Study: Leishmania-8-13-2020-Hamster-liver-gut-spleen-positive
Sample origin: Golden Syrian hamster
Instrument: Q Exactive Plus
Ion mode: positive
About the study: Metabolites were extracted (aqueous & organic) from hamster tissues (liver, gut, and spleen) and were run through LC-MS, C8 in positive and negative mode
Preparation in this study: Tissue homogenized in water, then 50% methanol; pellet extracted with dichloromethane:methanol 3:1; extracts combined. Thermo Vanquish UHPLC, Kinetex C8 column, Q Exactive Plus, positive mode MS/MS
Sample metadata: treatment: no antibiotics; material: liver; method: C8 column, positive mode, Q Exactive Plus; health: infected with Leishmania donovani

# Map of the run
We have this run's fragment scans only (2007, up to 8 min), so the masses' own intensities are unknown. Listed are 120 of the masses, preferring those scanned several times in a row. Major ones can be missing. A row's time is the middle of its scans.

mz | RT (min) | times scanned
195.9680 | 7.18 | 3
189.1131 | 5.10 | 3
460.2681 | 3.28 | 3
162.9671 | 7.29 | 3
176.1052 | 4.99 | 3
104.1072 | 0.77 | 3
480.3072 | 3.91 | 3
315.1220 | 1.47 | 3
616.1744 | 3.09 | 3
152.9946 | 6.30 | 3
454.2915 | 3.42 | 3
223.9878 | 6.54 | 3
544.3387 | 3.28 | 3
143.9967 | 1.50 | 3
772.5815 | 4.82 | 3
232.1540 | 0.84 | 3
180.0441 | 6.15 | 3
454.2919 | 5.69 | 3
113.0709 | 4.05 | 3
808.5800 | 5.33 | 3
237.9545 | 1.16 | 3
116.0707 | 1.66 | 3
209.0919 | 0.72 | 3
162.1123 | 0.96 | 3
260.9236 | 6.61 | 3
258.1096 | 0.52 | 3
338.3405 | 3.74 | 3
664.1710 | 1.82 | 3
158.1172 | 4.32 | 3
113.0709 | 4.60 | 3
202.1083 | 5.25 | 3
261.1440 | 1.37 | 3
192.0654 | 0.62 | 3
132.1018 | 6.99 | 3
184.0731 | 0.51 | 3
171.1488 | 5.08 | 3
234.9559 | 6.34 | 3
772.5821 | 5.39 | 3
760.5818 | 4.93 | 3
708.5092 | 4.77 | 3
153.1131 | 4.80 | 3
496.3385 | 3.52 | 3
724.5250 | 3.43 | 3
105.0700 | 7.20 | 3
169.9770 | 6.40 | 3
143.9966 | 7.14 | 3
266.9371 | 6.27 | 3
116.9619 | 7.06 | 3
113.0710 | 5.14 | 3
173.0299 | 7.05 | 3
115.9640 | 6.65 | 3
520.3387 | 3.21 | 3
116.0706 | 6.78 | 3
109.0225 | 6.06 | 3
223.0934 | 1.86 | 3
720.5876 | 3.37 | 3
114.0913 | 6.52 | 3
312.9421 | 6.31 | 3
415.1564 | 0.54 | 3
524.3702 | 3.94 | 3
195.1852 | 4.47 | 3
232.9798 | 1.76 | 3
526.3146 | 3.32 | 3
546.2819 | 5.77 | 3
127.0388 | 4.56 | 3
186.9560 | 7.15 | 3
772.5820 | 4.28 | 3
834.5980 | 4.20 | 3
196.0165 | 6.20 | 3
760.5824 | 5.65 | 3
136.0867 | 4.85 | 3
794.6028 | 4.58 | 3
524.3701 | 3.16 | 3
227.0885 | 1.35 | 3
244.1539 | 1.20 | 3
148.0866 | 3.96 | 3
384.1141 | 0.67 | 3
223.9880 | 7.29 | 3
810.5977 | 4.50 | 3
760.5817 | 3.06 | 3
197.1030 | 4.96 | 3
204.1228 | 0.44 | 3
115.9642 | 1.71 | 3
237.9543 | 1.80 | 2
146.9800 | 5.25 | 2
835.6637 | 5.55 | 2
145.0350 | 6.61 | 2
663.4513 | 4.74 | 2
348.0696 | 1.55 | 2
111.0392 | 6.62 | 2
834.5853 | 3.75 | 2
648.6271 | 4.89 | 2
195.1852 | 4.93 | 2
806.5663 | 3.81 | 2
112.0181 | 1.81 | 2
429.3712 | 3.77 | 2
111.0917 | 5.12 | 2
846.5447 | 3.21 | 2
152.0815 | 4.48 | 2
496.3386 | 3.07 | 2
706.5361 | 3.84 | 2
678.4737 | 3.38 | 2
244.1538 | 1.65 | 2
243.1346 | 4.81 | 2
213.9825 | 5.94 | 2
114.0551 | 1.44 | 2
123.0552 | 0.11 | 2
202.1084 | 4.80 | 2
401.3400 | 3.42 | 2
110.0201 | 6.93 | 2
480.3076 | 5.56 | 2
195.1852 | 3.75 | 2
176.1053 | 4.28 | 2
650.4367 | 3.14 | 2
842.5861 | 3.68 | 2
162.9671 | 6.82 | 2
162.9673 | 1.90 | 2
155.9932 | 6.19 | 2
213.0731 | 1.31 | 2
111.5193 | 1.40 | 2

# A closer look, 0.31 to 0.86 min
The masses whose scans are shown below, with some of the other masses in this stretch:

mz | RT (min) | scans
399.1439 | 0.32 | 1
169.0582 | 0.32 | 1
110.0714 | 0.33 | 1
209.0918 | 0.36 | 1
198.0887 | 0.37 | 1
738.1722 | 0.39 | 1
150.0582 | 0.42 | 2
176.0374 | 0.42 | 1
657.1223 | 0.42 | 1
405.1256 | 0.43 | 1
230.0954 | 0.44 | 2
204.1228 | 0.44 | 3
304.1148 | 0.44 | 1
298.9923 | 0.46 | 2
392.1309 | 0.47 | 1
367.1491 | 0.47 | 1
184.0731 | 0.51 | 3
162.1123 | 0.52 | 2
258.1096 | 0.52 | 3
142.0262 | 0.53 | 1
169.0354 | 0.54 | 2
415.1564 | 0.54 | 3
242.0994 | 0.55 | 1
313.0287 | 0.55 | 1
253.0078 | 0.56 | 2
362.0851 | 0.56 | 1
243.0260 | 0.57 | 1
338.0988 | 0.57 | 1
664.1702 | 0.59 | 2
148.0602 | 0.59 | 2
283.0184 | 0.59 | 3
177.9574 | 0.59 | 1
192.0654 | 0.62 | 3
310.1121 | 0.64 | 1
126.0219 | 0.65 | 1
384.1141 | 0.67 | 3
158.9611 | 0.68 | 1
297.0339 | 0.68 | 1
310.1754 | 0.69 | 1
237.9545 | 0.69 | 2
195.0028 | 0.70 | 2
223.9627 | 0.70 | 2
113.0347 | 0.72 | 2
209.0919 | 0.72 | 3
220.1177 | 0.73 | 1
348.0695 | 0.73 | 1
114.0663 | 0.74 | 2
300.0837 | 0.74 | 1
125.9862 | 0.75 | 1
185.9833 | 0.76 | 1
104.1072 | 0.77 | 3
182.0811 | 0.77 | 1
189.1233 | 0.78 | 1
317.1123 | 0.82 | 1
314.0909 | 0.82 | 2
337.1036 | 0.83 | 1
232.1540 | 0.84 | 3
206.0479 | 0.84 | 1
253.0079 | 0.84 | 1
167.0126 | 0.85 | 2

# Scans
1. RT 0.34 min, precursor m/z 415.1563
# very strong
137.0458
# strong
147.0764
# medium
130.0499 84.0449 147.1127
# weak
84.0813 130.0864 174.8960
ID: Small ions: 147.1127 C6H15N2O2+, 147.0764 C5H11N2O3+, 130.0499 C5H8NO3+, 84.0813 C5H10N+, 84.0449 C4H6NO+. Ranked ion formulas (unconfirmed): C15H23N6O8+, score 0.40.

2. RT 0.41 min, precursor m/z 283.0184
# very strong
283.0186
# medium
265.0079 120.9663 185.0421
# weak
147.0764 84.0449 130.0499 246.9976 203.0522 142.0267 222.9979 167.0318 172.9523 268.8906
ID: Ion C6H13NaO9P+, likely [M+Na]+ of C6H13O9P; structure open.
Peaks:
283.0186: C6H13NaO9P+ (precursor)
265.0079: C6H11NaO8P+ loss of H2O
222.9979: C4H9NaO7P+ loss of C2H4O2
203.0522: C6H12NaO6+ loss of HPO3
185.0421: C6H10NaO5+ loss of H3PO4
142.0267: C6H6O4+•

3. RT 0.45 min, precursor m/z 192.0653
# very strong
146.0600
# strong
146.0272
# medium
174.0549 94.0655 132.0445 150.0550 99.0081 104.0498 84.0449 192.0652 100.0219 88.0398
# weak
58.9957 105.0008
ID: Ion C10H10NO3+, likely [M+H]+ of C10H9NO3; structure open.
Peaks:
192.0652: C10H10NO3+ (precursor)
174.0549: C10H8NO2+ loss of H2O
150.0550: C8H8NO2+ loss of C2H2O
146.0600: C9H8NO+ loss of CH2O2
132.0445: C8H6NO+ loss of C2H4O2
104.0498: C7H6N+ loss of C3H4O3
99.0081: C4H3O3+ loss of C6H7N
94.0655: C6H8N+ loss of C4H2O3
88.0398: C3H6NO2+
84.0449: C4H6NO+

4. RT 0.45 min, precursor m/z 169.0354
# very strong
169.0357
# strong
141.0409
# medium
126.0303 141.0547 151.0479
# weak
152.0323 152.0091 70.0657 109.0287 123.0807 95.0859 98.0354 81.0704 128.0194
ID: [M+H]+ of C5H4N4O3; probably Uric acid, O=c1[nH]c(=O)c2[nH]c(O)nc2[nH]1 or a near isomer.

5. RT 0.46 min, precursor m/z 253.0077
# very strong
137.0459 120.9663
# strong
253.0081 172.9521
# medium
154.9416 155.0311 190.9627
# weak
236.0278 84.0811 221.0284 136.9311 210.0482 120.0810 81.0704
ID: Ion C5H11NaO8P+, likely [M+Na]+ of C5H11O8P; structure open.

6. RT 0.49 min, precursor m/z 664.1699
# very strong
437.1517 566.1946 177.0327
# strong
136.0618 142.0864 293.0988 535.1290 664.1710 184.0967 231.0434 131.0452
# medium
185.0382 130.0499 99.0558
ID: Neutral losses: H3PO4 to 566.1946, C5H7NO3 to 535.1290. Small ions: 130.0499 C5H8NO3+, 99.0558 C4H7N2O+.

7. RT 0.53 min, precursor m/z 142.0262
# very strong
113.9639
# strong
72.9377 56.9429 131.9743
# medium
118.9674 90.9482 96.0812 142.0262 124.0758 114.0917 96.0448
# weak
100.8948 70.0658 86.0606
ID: Reads as inorganic or metal-containing ion.

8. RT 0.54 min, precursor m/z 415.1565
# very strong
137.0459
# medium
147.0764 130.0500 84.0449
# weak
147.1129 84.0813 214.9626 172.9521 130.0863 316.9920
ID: Small ions: 147.1129 C6H15N2O2+, 147.0764 C5H11N2O3+, 130.0500 C5H8NO3+, 84.0813 C5H10N+, 84.0449 C4H6NO+.

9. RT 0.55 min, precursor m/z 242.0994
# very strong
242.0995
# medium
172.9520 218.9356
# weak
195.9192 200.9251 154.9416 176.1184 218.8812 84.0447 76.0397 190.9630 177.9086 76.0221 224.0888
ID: Ion formula C9H17NNaO5+; adduct and structure open.

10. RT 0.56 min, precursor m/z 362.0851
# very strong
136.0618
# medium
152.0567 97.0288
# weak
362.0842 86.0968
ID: Ion formula probably C11H17N5O7P+.
Peaks:
362.0842: C11H17N5O7P+ (precursor)
136.0618: C5H6N5+
97.0288: C5H5O2+
86.0968: C5H12N+

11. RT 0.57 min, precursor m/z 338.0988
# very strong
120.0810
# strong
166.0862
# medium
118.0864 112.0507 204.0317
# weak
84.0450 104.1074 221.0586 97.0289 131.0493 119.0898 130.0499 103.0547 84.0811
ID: Small ions: 120.0810 C8H10N+, 118.0864 C5H12NO2+, 112.0507 C4H6N3O+, 104.1074 C5H14NO+, 84.0450 C4H6NO+. Ranked ion formulas (unconfirmed): C14H16N3O7+, score 0.09.

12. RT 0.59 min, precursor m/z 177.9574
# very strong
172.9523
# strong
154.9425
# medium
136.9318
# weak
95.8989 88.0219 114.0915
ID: Reads as inorganic or metal-containing ion.

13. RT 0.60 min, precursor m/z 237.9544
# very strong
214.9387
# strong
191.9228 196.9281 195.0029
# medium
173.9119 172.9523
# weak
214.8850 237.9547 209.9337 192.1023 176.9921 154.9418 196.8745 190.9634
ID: Reads as inorganic or metal-containing ion.

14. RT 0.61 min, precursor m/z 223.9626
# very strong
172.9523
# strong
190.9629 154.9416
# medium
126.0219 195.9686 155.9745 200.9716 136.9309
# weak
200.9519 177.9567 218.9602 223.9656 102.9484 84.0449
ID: Reads as inorganic or metal-containing ion.

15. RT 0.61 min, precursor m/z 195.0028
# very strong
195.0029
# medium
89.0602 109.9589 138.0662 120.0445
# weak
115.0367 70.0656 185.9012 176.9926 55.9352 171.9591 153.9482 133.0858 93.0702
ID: Neutral losses: H2O to 176.9926, HPO3 to 115.0367.

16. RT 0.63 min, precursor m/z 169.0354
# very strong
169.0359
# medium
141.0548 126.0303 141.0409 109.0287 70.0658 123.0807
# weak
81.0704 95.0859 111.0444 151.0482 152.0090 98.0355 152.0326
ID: Ion formula C5H5N4O3+; adduct and structure open.

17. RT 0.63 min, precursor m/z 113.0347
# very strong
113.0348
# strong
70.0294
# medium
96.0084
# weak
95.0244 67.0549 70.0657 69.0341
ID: [M+H]+ of C4H4N2O2; best candidate, uncertain: Uracil, O=c1cc[nH]c(=O)[nH]1.
Peaks:
113.0348: C4H5N2O2+ (precursor)
96.0084: C4H2NO2+ loss of NH3
95.0244: C4H3N2O+ loss of H2O
70.0294: C3H4NO+ loss of HNCO
Candidates for C4H4N2O2 [M+H]+, with the chance of each:
67% Uracil, O=c1cc[nH]c(=O)[nH]1
33% something else

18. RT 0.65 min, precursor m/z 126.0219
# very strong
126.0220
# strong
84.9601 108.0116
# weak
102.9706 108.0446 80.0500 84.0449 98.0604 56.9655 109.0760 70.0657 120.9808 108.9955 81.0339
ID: Best structure, with high confidence: Taurine, NCCS(=O)(=O)O (C2H7NO3S, [M+H]+).

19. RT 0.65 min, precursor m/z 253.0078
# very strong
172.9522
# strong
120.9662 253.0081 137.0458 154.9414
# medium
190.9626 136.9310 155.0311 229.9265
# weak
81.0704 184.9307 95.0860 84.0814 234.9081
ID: Ion C5H11NaO8P+, likely [M+Na]+ of C5H11O8P; structure open. Much of the strong signal is not assigned to this ion.

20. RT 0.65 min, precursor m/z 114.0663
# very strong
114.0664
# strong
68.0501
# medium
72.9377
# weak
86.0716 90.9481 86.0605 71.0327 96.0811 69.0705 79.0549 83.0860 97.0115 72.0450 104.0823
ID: Ion formula C4H8N3O+; adduct and structure open.

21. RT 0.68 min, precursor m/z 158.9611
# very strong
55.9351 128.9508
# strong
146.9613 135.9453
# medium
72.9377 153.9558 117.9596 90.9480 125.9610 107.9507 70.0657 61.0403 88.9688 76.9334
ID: Reads as inorganic or metal-containing ion.

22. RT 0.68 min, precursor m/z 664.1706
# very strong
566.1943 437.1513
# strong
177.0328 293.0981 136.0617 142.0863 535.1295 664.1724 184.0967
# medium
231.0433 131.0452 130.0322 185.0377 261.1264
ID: Neutral losses: C5H7NO3 to 535.1295.

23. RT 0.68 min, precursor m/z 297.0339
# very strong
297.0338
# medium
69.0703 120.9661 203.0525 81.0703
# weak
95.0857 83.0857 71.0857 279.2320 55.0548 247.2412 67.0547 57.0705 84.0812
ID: Small ions: 95.0857 C7H11+, 84.0812 C5H10N+, 83.0857 C6H11+, 81.0703 C6H9+, 71.0857 C5H11+, 69.0703 C5H9+, 67.0547 C5H7+, 57.0705 C4H9+, 55.0548 C4H7+.

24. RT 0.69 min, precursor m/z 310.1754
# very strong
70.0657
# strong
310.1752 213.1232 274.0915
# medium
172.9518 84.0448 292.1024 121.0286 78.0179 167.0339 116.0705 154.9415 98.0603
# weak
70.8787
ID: Tentatively Pro-Pro-Pro, O=C(O)C1CCCN1C(=O)C1CCCN1C(=O)C1CCCN1 or a related isomer (C15H23N3O4, [M+H]+).
Peaks:
310.1752: C15H24N3O4+ (precursor)
213.1232: C10H17N2O3+ loss of C5H7NO
167.0339: C8H7O4+
121.0286: C7H5O2+
116.0705: C5H10NO2+
98.0603: C5H8NO+
84.0448: C4H6NO+
78.0179: CH4NO3+
70.0657: C4H8N+

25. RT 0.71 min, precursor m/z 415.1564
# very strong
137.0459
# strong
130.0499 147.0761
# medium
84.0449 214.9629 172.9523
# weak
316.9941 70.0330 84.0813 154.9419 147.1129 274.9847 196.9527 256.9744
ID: Small ions: 147.0761 C5H11N2O3+, 130.0499 C5H8NO3+, 84.0449 C4H6NO+.

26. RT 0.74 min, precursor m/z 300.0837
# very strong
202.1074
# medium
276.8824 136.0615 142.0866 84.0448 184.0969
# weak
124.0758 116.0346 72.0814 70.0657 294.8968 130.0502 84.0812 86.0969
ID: [M+H]+ of C9H18NO8P; best candidate, uncertain: Phosphopantothenic acid, CC(C)(COP(=O)(O)O)C(O)C(=O)NCCC(=O)O. Likely class: Carboxylic acids and derivatives.
Peaks:
202.1074: C9H16NO4+ loss of H3PO4
142.0866: C7H12NO2+
136.0615: C4H10NO4+
130.0502: C5H8NO3+
124.0758: C7H10NO+
116.0346: C4H6NO3+
86.0969: C5H12N+
84.0812: C5H10N+
84.0448: C4H6NO+
72.0814: C4H10N+
70.0657: C4H8N+
Candidates for C9H18NO8P [M+H]+, with the chance of each:
69% Phosphopantothenic acid, CC(C)(COP(=O)(O)O)C(O)C(=O)NCCC(=O)O
31% something else

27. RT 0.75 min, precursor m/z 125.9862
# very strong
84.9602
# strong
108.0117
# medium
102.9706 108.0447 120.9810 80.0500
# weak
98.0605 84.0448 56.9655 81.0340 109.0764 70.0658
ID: Reads as calcium adduct ion (CaC3H4NO2+).

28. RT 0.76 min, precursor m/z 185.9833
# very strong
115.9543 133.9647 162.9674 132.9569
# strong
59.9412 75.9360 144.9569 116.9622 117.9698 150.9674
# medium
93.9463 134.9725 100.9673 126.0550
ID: Reads as inorganic or metal-containing ion.

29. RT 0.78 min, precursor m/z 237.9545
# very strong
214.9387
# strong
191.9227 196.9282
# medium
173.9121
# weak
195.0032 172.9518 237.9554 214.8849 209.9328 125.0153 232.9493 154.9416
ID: Reads as inorganic or metal-containing ion.

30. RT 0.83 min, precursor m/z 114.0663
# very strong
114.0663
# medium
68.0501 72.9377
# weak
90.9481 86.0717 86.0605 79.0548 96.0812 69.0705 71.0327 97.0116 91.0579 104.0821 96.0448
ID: Ion formula probably C4H8N3O+.

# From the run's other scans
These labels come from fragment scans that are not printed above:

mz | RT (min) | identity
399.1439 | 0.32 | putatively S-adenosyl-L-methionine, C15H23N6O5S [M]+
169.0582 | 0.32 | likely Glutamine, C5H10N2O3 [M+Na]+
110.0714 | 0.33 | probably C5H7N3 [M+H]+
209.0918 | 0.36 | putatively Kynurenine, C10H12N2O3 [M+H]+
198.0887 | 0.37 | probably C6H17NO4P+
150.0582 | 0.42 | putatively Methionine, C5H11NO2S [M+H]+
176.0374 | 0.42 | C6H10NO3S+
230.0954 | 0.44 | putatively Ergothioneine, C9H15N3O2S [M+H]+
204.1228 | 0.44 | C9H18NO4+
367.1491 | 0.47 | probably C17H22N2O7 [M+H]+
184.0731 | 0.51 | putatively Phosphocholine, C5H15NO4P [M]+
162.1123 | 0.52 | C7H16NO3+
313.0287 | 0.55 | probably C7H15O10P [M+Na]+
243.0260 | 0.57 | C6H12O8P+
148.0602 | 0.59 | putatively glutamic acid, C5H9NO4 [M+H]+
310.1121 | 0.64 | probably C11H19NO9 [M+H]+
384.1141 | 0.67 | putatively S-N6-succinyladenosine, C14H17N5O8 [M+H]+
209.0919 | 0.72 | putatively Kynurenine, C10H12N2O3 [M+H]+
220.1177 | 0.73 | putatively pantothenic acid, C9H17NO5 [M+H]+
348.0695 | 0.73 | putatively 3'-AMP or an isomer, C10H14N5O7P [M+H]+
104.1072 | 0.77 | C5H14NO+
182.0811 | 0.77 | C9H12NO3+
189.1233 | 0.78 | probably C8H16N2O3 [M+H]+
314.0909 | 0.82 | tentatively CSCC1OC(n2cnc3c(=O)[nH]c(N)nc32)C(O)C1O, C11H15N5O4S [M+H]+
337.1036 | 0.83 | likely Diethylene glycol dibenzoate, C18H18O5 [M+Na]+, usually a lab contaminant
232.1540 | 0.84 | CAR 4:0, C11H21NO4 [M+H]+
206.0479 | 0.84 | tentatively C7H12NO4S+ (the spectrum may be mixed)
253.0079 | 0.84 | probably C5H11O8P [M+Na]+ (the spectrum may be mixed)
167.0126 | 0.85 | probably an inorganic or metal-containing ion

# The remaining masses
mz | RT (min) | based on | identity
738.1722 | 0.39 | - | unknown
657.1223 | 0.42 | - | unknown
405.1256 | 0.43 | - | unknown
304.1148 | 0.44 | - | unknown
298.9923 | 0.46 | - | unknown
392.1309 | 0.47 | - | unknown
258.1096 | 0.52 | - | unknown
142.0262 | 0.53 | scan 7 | probably an inorganic or metal-containing ion
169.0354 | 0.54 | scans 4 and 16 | likely Uric acid or an isomer, C5H4N4O3 [M+H]+
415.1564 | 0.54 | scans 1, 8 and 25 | unknown
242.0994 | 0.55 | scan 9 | probably C9H17NNaO5+
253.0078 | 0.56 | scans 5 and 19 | probably C5H11O8P [M+Na]+
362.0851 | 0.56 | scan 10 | tentatively C11H17N5O7P+
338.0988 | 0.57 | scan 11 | unknown
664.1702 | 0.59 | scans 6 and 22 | unknown
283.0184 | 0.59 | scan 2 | probably C6H13O9P [M+Na]+
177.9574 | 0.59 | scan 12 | probably an inorganic or metal-containing ion
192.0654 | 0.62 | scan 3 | probably C10H9NO3 [M+H]+
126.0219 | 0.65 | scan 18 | likely Taurine, C2H7NO3S [M+H]+
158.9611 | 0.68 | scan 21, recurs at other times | probably an inorganic or metal-containing ion (perhaps background, or a peak's tail)
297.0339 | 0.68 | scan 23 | unknown
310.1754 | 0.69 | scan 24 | tentatively Pro-Pro-Pro or an isomer, C15H23N3O4 [M+H]+
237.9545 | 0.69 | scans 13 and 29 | probably an inorganic or metal-containing ion
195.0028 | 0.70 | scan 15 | unknown
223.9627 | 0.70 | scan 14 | probably an inorganic or metal-containing ion
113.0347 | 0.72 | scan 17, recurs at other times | tentatively Uracil, C4H4N2O2 [M+H]+ (perhaps background, or a peak's tail)
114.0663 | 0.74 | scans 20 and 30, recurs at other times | probably C4H8N3O+ (perhaps background, or a peak's tail)
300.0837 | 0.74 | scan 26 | tentatively Phosphopantothenic acid, C9H18NO8P [M+H]+
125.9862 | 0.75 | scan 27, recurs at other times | probably a calcium adduct ion (perhaps background, or a peak's tail)
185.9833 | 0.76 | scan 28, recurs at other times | probably an inorganic or metal-containing ion (perhaps background, or a peak's tail)
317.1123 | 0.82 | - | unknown